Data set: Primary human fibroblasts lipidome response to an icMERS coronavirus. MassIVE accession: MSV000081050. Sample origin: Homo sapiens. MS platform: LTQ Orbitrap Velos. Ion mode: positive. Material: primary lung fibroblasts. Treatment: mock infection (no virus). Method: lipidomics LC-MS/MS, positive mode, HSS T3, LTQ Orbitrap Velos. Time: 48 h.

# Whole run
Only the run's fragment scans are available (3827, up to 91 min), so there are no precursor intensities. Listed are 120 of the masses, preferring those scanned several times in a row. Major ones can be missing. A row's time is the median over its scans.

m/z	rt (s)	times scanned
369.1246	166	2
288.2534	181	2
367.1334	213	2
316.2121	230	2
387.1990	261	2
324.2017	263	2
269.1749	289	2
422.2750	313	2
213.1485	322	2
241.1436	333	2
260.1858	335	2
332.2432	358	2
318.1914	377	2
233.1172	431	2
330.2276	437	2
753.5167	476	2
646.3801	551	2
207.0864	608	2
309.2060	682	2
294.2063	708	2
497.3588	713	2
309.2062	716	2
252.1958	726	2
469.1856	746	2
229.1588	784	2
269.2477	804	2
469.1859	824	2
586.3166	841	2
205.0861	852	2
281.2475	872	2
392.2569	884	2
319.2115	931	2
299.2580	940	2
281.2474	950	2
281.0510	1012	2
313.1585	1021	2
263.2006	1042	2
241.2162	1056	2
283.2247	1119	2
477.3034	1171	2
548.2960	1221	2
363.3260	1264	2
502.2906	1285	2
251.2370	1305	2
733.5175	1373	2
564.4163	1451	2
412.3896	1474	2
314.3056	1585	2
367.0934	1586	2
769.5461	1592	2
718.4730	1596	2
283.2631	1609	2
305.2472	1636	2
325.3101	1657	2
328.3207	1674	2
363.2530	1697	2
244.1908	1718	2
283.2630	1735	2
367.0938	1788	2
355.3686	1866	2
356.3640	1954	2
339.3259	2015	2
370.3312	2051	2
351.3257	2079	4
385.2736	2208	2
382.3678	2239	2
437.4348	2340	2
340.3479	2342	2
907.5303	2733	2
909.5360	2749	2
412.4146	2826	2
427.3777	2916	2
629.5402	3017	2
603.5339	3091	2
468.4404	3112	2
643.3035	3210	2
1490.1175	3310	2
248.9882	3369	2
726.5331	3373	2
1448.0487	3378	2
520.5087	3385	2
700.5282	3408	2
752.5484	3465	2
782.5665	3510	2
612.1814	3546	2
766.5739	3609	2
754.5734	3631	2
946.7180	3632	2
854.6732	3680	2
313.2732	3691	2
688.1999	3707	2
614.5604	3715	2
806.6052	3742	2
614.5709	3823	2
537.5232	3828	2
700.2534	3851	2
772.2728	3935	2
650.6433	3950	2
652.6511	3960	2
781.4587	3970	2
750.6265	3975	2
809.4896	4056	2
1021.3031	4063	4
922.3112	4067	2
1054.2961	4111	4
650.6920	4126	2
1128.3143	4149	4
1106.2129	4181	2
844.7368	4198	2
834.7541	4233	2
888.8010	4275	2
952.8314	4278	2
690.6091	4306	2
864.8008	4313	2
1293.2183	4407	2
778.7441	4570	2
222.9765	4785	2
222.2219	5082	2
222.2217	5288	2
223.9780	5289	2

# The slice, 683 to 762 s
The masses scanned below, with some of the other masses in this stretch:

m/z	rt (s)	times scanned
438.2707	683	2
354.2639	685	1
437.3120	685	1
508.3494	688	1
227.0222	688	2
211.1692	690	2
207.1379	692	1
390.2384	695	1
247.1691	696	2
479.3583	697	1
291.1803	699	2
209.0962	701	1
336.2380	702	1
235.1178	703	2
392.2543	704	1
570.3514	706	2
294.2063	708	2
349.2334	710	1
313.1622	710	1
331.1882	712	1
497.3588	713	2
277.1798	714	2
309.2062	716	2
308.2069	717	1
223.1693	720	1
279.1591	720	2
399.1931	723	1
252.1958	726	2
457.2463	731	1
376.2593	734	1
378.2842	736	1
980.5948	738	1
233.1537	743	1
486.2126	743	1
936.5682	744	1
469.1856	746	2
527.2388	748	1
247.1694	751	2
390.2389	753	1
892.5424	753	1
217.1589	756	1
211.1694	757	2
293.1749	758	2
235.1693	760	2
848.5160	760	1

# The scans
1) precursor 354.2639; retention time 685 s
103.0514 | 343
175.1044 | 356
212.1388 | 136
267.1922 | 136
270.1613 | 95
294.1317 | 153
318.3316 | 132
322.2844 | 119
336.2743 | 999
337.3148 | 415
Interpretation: Ion formula C20H36NO4+; adduct and structure open. This scan alone may not settle the call. Much of the strong signal is not assigned to this ion.

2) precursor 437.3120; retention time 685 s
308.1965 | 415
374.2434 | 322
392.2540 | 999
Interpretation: Tentative composition C23H41N4O4+.
Peak assignments: 392.2540: C21H34N3O4+ loss of C2H7N; 374.2434: C21H32N3O3+; 308.1965: C16H26N3O3+

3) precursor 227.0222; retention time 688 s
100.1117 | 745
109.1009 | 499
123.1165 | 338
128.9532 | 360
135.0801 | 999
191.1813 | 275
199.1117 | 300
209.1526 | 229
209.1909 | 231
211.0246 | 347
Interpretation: Unknown.

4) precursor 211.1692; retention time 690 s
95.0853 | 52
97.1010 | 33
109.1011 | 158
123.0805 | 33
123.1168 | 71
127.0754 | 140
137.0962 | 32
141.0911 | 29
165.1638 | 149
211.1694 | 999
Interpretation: Ion C13H23O2+, likely [M+H]+ of C13H22O2; structure open.
Ranked candidates for C13H22O2 [M+H]+: 2-heptyl-3,4-dimethyl-2H-furan-5-one, CCCCCCCC1OC(=O)C(C)=C1C, p=17%; 5-methyl-3-(5-methylheptyl)furan-2(5H)-one, CCC(C)CCCCC1=CC(C)OC1=O, p=4%; 3-nonylideneoxolan-2-one, CCCCCCCCC=C1CCOC1=O, p=3%; other, p=76%
Peak assignments: 211.1694: C13H23O2+ precursor; 165.1638: C12H21+ loss of CH2O2; 141.0911: C8H13O2+ loss of C5H10; 137.0962: C9H13O+ loss of C4H10O; 127.0754: C7H11O2+ loss of C6H12; 123.1168: C9H15+ loss of C4H8O2; 123.0805: C8H11O+ loss of C5H12O; 109.1011: C8H13+; 97.1010: C7H13+; 95.0853: C7H11+

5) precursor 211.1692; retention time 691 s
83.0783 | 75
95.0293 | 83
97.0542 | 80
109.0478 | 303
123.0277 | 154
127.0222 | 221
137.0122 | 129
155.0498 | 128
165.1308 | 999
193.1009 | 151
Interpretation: Ion formula C13H23O2+; adduct and structure open. This scan alone may not settle the call. Much of the strong signal is not assigned to this ion.

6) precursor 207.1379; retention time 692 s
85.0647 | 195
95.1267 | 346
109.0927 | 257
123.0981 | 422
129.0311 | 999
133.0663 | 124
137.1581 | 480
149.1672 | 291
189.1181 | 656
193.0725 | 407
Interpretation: Ion formula C13H19O2+; adduct and structure open. This scan alone may not settle the call. Much of the strong signal is not assigned to this ion.

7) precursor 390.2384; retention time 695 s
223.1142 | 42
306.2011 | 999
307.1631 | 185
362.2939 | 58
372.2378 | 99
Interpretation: Ion formula C21H32N3O4+; adduct and structure open. This scan alone may not settle the call. Much of the strong signal is not assigned to this ion.

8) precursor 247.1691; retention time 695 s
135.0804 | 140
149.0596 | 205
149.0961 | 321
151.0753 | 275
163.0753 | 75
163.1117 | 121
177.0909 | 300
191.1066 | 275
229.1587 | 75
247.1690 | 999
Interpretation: Ion formula C16H23O2+; adduct and structure open.
Peak assignments: 247.1690: C16H23O2+ precursor; 229.1587: C16H21O+ loss of H2O; 191.1066: C12H15O2+ loss of C4H8; 177.0909: C11H13O2+ loss of C5H10; 163.1117: C11H15O+ loss of C5H8O; 163.0753: C10H11O2+ loss of C6H12; 151.0753: C9H11O2+ loss of C7H12; 149.0961: C10H13O+ loss of C6H10O; 149.0596: C9H9O2+ loss of C7H14; 135.0804: C9H11O+

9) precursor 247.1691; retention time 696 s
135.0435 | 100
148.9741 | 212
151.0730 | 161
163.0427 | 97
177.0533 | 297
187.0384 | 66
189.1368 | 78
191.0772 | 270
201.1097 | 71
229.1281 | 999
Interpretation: Ion formula C16H23O2+; adduct and structure open. This scan alone may not settle the call. Much of the strong signal is not assigned to this ion.

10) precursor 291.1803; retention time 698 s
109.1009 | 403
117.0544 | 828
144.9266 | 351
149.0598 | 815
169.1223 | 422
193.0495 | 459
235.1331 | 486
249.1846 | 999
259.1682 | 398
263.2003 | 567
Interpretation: Tentative composition C14H27O6+. This ion alone may not settle the call.

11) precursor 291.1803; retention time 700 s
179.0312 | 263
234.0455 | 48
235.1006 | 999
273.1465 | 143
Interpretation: Tentative composition C14H27O6+. This ion alone may not settle the call. Much of the strong signal is not assigned to this ion.

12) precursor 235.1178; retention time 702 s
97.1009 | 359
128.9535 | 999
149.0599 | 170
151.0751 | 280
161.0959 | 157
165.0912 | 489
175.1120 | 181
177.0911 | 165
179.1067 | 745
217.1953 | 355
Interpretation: Small ions: 97.1009 C7H13+.

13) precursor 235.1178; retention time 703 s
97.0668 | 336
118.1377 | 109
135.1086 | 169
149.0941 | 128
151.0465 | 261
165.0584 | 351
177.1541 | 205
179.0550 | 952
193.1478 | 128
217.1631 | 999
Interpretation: Tentative composition C10H19O6+. Much of the strong signal is not assigned to this ion.

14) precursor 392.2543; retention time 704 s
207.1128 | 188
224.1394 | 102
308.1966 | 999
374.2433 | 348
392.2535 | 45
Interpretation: Ion C21H34N3O4+, likely [M+H]+ of C21H33N3O4; structure open. Likely class: Benzene and substituted derivatives.
Ranked candidates for C21H33N3O4 [M+H]+: CC(C)(C)C(=O)Nc1cc(NC(=O)C(C)(C)C)c(O)c(NC(=O)C(C)(C)C)c1 (in silico), p=4%; CC(C)CC(=O)Nc1cc(NC(=O)CC(C)C)c(O)c(NC(=O)CC(C)C)c1 (in silico), p=4%; CCCCC(=O)Nc1cc(NC(=O)CCCC)c(O)c(NC(=O)CCCC)c1 (in silico), p=3%; other, p=89%
Peak assignments: 392.2535: C21H34N3O4+ precursor; 374.2433: C21H32N3O3+ loss of H2O; 308.1966: C16H26N3O3+ loss of C5H8O; 224.1394: C11H18N3O2+; 207.1128: C11H15N2O2+

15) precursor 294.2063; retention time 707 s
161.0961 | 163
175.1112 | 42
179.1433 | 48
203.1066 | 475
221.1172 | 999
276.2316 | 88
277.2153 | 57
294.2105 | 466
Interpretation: Ion C17H28NO3+, likely [M+NH4]+ of C17H24O3; structure open. Likely class: Benzene and substituted derivatives.
Peak assignments: 221.1172: C13H17O3+ loss of C4H11N; 179.1433: C12H19O+; 175.1112: C12H15O+; 161.0961: C11H13O+

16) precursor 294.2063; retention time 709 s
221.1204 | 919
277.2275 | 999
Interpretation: Tentative composition C17H28NO3+. Much of the strong signal is not assigned to this ion.

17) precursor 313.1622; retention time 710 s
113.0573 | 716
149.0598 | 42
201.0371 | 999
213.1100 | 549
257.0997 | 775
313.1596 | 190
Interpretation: Ion C14H26NaO6+, likely [M+Na]+ of C14H26O6; structure open.
Ranked candidates for C14H26O6 [M+Na]+: CC(C)(C)OC(=O)OCCCCOC(=O)OC(C)(C)C (in silico), p=14%; other, p=86%
Peak assignments: 313.1596: C14H26NaO6+ precursor; 257.0997: C10H18NaO6+ loss of C4H8; 213.1100: C9H18NaO4+; 201.0371: C6H10NaO6+; 149.0598: C9H9O2+; 113.0573: C4H10NaO2+

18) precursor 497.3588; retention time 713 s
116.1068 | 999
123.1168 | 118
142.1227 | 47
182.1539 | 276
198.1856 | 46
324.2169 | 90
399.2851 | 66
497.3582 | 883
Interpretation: Tentative formulas, best first: C27H49N2O6+ 0.66. Assuming C27H49N2O6+: peaks explained: 399.2851 C21H39N2O5+, 324.2169 C18H30NO4+, 198.1856 C12H24NO+, 182.1539 C11H20NO+, 142.1227 C8H16NO+, 123.1168 C9H15+, 116.1068 C6H14NO+.

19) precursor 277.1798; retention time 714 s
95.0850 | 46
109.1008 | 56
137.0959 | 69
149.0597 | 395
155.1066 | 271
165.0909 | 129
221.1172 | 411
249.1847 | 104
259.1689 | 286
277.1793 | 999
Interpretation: Ion formula C17H25O3+; adduct and structure open.
Peak assignments: 277.1793: C17H25O3+ precursor; 259.1689: C17H23O2+ loss of H2O; 249.1847: C16H25O2+ loss of CO; 221.1172: C13H17O3+ loss of C4H8; 165.0909: C10H13O2+; 155.1066: C9H15O2+; 149.0597: C9H9O2+; 137.0959: C9H13O+; 109.1008: C8H13+; 95.0850: C7H11+

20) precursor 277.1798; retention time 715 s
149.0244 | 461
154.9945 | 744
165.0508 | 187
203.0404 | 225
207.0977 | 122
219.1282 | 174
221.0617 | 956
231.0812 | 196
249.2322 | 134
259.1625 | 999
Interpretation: Ion formula C17H25O3+; adduct and structure open. This scan alone may not settle the call. Much of the strong signal is not assigned to this ion.

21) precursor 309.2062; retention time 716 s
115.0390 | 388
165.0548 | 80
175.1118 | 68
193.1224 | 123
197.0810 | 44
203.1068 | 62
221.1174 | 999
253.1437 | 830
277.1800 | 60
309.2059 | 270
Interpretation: Ion formula C18H29O4+; adduct and structure open.
Peak assignments: 309.2059: C18H29O4+ precursor; 277.1800: C17H25O3+ loss of CH4O; 253.1437: C14H21O4+ loss of C4H8; 221.1174: C13H17O3+ loss of C5H12O; 197.0810: C10H13O4+; 193.1224: C12H17O2+; 175.1118: C12H15O+; 165.0548: C9H9O3+; 115.0390: C5H7O3+

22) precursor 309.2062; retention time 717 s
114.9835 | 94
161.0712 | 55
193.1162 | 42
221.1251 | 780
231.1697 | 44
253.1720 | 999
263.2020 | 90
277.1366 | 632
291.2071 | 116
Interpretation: Ion formula C18H29O4+; adduct and structure open. This scan alone may not settle the call. Much of the strong signal is not assigned to this ion.

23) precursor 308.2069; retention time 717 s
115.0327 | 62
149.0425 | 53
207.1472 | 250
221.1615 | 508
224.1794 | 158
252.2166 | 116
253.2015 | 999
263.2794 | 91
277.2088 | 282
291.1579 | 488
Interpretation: Tentative composition C14H30NO6+. This ion alone may not settle the call.

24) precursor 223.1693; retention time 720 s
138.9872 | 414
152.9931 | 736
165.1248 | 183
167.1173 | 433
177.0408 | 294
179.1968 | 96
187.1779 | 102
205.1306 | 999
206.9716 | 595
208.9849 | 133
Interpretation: Ion formula C14H23O2+; adduct and structure open. This scan alone may not settle the call. Much of the strong signal is not assigned to this ion.

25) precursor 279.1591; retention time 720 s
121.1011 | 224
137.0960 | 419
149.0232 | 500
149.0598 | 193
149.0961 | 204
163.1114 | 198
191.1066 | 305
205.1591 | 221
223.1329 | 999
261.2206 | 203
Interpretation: Ion C16H23O4+, likely [M+H]+ of C16H22O4; structure open. Likely class: Benzene and substituted derivatives.
Ranked candidates for C16H22O4 [M+H]+: Dibutyl phthalate, CCCCOC(=O)c1ccccc1C(=O)OCCCC, p=19%; Diisobutyl phthalate, CC(C)COC(=O)c1ccccc1C(=O)OCC(C)C, p=12%; other, p=69%
Peak assignments: 223.1329: C13H19O3+ loss of C3H4O; 205.1591: C14H21O+ loss of C2H2O3; 191.1066: C12H15O2+ loss of C4H8O2; 163.1114: C11H15O+; 149.0961: C10H13O+; 149.0598: C9H9O2+; 149.0232: C8H5O3+; 137.0960: C9H13O+; 121.1011: C9H13+

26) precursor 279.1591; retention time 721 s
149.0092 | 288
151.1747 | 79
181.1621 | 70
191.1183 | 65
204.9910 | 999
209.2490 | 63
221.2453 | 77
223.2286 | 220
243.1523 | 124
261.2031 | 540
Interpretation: Ion formula C16H23O4+; adduct and structure open. This scan alone may not settle the call. Much of the strong signal is not assigned to this ion.

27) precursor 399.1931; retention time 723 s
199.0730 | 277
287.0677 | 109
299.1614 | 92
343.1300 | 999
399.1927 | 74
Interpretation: Tentative formulas, best first: C20H32O6P+ 0.56. Top candidate: [M+H]+ of C20H31O6P. Assuming C20H32O6P+: fragment formulas: 343.1300 C16H24O6P+, 299.1614 C12H28O6P+, 287.0677 C12H16O6P+, 199.0730 C6H16O5P+. Precursor loses C4H8 to 343.1300.

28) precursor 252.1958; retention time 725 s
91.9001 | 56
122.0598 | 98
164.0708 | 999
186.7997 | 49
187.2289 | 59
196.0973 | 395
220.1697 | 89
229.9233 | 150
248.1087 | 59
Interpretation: Tentative composition C15H26NO2+. This scan alone may not settle the call.

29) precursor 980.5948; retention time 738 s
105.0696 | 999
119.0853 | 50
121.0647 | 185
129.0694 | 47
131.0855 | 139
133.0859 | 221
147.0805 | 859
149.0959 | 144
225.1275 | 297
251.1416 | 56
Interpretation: Small ions: 133.0859 C6H13O3+, 131.0855 C10H11+, 121.0647 C8H9O+, 119.0853 C9H11+, 105.0696 C8H9+.

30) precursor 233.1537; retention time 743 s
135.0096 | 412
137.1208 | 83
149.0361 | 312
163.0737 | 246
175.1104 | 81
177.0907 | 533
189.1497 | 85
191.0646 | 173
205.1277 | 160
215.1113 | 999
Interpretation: Ion formula C15H21O2+; adduct and structure open. This scan alone may not settle the call. Much of the strong signal is not assigned to this ion.

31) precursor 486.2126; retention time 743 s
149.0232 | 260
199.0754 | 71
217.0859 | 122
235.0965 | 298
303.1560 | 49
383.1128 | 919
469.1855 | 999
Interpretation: Ion C26H32NO8+, likely [M+NH4]+ of C26H28O8; structure open.
Ranked candidates for C26H28O8 [M+NH4]+: CC1(C)COC(=O)c2ccc(cc2)C(=O)OCC(C)(C)COC(=O)c2ccc(cc2)C(=O)OC1, p=23%; CC1(C)COC(=O)c2cccc(c2)C(=O)OCC(C)(C)COC(=O)c2cccc(c2)C(=O)OC1, p=20%; CC1(C)COC(=O)c2ccccc2C(=O)OCC(C)(C)COC(=O)c2ccccc2C(=O)OC1, p=17%; O=C1OCCCCCOC(=O)c2ccc(cc2)C(=O)OCCCCCOC(=O)c2ccc1cc2, p=4%; other, p=36%
Peak assignments: 469.1855: C26H29O8+ loss of NH3; 383.1128: C21H19O7+; 235.0965: C13H15O4+; 217.0859: C13H13O3+; 199.0754: C13H11O2+; 149.0232: C8H5O3+

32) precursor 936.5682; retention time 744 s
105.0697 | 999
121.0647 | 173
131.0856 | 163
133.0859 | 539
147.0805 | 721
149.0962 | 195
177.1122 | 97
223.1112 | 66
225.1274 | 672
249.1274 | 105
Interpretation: Small ions: 149.0962 C10H13O+, 133.0859 C6H13O3+, 131.0856 C10H11+, 121.0647 C8H9O+, 105.0697 C8H9+.

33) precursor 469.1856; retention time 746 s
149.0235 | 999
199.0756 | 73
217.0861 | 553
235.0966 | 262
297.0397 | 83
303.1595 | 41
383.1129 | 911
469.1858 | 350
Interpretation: Comes out with scan 31, and together they fit one molecule, C26H28O8, as [M+NH4]+ there and [M+H]+ here. So this ion is probably C26H29O8+.
Peak assignments: 469.1858: C26H29O8+ precursor; 383.1129: C21H19O7+ loss of C5H10O; 303.1595: C18H23O4+; 297.0397: C16H9O6+; 235.0966: C13H15O4+; 217.0861: C13H13O3+; 199.0756: C13H11O2+; 149.0235: C8H5O3+

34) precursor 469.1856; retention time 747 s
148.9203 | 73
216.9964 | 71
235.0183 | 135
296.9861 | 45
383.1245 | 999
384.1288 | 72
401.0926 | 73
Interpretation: Elutes with scan 31, and together they fit one molecule, C26H28O8, as [M+NH4]+ there and [M+H]+ here. So this ion is probably C26H29O8+.

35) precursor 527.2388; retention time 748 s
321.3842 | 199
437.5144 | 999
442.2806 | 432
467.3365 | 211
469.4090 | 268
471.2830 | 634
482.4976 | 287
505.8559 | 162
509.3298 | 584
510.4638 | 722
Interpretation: Tentative composition C28H35N2O8+. This ion alone may not settle the call. Much of the strong signal is not assigned to this ion.

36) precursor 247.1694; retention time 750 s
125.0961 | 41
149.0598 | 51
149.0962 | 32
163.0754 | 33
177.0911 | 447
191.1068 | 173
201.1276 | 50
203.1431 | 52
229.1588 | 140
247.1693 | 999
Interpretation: Ion formula C16H23O2+; adduct and structure open.
Peak assignments: 247.1693: C16H23O2+ precursor; 229.1588: C16H21O+ loss of H2O; 203.1431: C14H19O+ loss of C2H4O; 201.1276: C14H17O+ loss of C2H6O; 191.1068: C12H15O2+ loss of C4H8; 177.0911: C11H13O2+ loss of C5H10; 163.0754: C10H11O2+ loss of C6H12; 149.0962: C10H13O+ loss of C6H10O; 149.0598: C9H9O2+ loss of C7H14; 125.0961: C8H13O+

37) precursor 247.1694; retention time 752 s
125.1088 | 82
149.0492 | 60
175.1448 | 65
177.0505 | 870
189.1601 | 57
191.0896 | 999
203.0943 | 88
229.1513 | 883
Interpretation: Ion formula C16H23O2+; adduct and structure open. This scan alone may not settle the call. Much of the strong signal is not assigned to this ion.

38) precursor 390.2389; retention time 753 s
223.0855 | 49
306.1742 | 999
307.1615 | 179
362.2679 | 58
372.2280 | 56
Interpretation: Ion formula C21H32N3O4+; adduct and structure open. This scan alone may not settle the call.

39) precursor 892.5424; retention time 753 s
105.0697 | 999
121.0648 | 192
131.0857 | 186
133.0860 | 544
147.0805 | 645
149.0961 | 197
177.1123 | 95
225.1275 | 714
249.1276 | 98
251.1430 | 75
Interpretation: Tentative composition C48H78NO14+.
Ranked candidates for C48H74O14 [M+NH4]+: CC(c1ccccc1)c1ccc(OCCOCCOCCOCCOCCOCCOCCOCCOCCOCCOCCOCCOCCO)c(C(C)c2ccccc2)c1, p=23%; other, p=77%
Peak assignments: 251.1430: C18H19O+; 249.1276: C18H17O+; 225.1275: C16H17O+; 149.0961: C10H13O+; 147.0805: C10H11O+; 131.0857: C10H11+; 121.0648: C8H9O+; 105.0697: C8H9+

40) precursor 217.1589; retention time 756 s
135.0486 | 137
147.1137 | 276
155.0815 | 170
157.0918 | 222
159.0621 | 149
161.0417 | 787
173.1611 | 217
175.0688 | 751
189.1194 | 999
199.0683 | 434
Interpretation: Ion formula C15H21O+; adduct and structure open. This scan alone may not settle the call. Much of the strong signal is not assigned to this ion.

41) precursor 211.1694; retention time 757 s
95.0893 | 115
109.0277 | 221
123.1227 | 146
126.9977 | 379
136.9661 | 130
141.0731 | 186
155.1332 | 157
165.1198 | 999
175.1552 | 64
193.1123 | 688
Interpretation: Ion formula C13H23O2+; adduct and structure open. This scan alone may not settle the call. Much of the strong signal is not assigned to this ion.

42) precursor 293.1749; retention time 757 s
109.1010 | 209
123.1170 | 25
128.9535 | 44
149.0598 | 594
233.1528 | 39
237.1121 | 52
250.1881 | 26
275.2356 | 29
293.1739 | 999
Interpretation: Ion formula C17H25O4+; adduct and structure open.
Peak assignments: 293.1739: C17H25O4+ precursor; 237.1121: C13H17O4+ loss of C4H8; 233.1528: C15H21O2+ loss of C2H4O2; 149.0598: C9H9O2+; 123.1170: C9H15+; 109.1010: C8H13+

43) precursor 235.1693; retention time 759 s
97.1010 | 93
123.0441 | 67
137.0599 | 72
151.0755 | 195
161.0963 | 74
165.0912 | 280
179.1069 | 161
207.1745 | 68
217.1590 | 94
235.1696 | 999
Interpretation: Ion C15H23O2+, likely [M+H]+ of C15H22O2; structure open.
Peak assignments: 235.1696: C15H23O2+ precursor; 217.1590: C15H21O+ loss of H2O; 207.1745: C14H23O+ loss of CO; 179.1069: C11H15O2+ loss of C4H8; 165.0912: C10H13O2+ loss of C5H10; 161.0963: C11H13O+ loss of C4H10O; 151.0755: C9H11O2+ loss of C6H12; 137.0599: C8H9O2+ loss of C7H14; 123.0441: C7H7O2+; 97.1010: C7H13+

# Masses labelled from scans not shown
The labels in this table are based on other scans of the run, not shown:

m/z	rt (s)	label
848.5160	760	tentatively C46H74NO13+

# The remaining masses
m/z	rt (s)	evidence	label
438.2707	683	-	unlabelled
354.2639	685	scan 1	probably C20H36NO4+ (the spectrum may be mixed)
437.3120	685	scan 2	tentatively C23H41N4O4+
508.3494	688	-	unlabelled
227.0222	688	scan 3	unlabelled
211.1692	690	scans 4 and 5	probably C13H22O2 [M+H]+
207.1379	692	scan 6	probably C13H19O2+ (the spectrum may be mixed)
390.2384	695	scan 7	probably C21H32N3O4+ (the spectrum may be mixed)
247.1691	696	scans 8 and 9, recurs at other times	C16H23O2+ (perhaps background, or a peak's tail)
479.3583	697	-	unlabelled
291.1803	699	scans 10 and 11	tentatively C14H27O6+
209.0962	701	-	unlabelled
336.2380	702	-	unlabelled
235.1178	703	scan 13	tentatively C10H19O6+ (the spectrum may be mixed)
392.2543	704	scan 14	probably C21H33N3O4 [M+H]+
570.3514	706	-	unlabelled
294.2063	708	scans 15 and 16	probably C17H24O3 [M+NH4]+
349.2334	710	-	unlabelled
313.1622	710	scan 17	probably C14H26O6 [M+Na]+
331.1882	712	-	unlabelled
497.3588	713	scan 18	unlabelled
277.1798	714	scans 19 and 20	C17H25O3+
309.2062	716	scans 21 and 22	C18H29O4+
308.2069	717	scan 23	tentatively C14H30NO6+
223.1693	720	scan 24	probably C14H23O2+ (the spectrum may be mixed)
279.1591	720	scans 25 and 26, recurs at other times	probably C16H22O4 [M+H]+ (perhaps background, or a peak's tail)
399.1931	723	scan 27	unlabelled
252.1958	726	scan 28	tentatively C15H26NO2+
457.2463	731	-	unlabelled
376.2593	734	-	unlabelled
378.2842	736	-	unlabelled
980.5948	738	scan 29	unlabelled
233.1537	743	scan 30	probably C15H21O2+ (the spectrum may be mixed)
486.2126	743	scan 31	probably C26H28O8 [M+NH4]+
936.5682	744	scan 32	unlabelled
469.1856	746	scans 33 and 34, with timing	probably [M+H]+ of the molecule that gives 486.2126 (C26H28O8)
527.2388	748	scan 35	tentatively C28H35N2O8+ (the spectrum may be mixed)
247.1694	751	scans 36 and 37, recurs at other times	C16H23O2+ (perhaps background, or a peak's tail)
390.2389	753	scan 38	probably C21H32N3O4+
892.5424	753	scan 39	tentatively C48H78NO14+
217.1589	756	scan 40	probably C15H21O+ (the spectrum may be mixed)
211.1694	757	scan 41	probably C13H23O2+ (the spectrum may be mixed)
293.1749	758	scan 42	C17H25O4+
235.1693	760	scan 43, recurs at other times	probably C15H22O2 [M+H]+ (perhaps background, or a peak's tail)

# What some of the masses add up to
- At 743 s, 2 masses probably come from one molecule, C26H28O8: 486.2126 [M+NH4]+ and 469.1856 [M+H]+.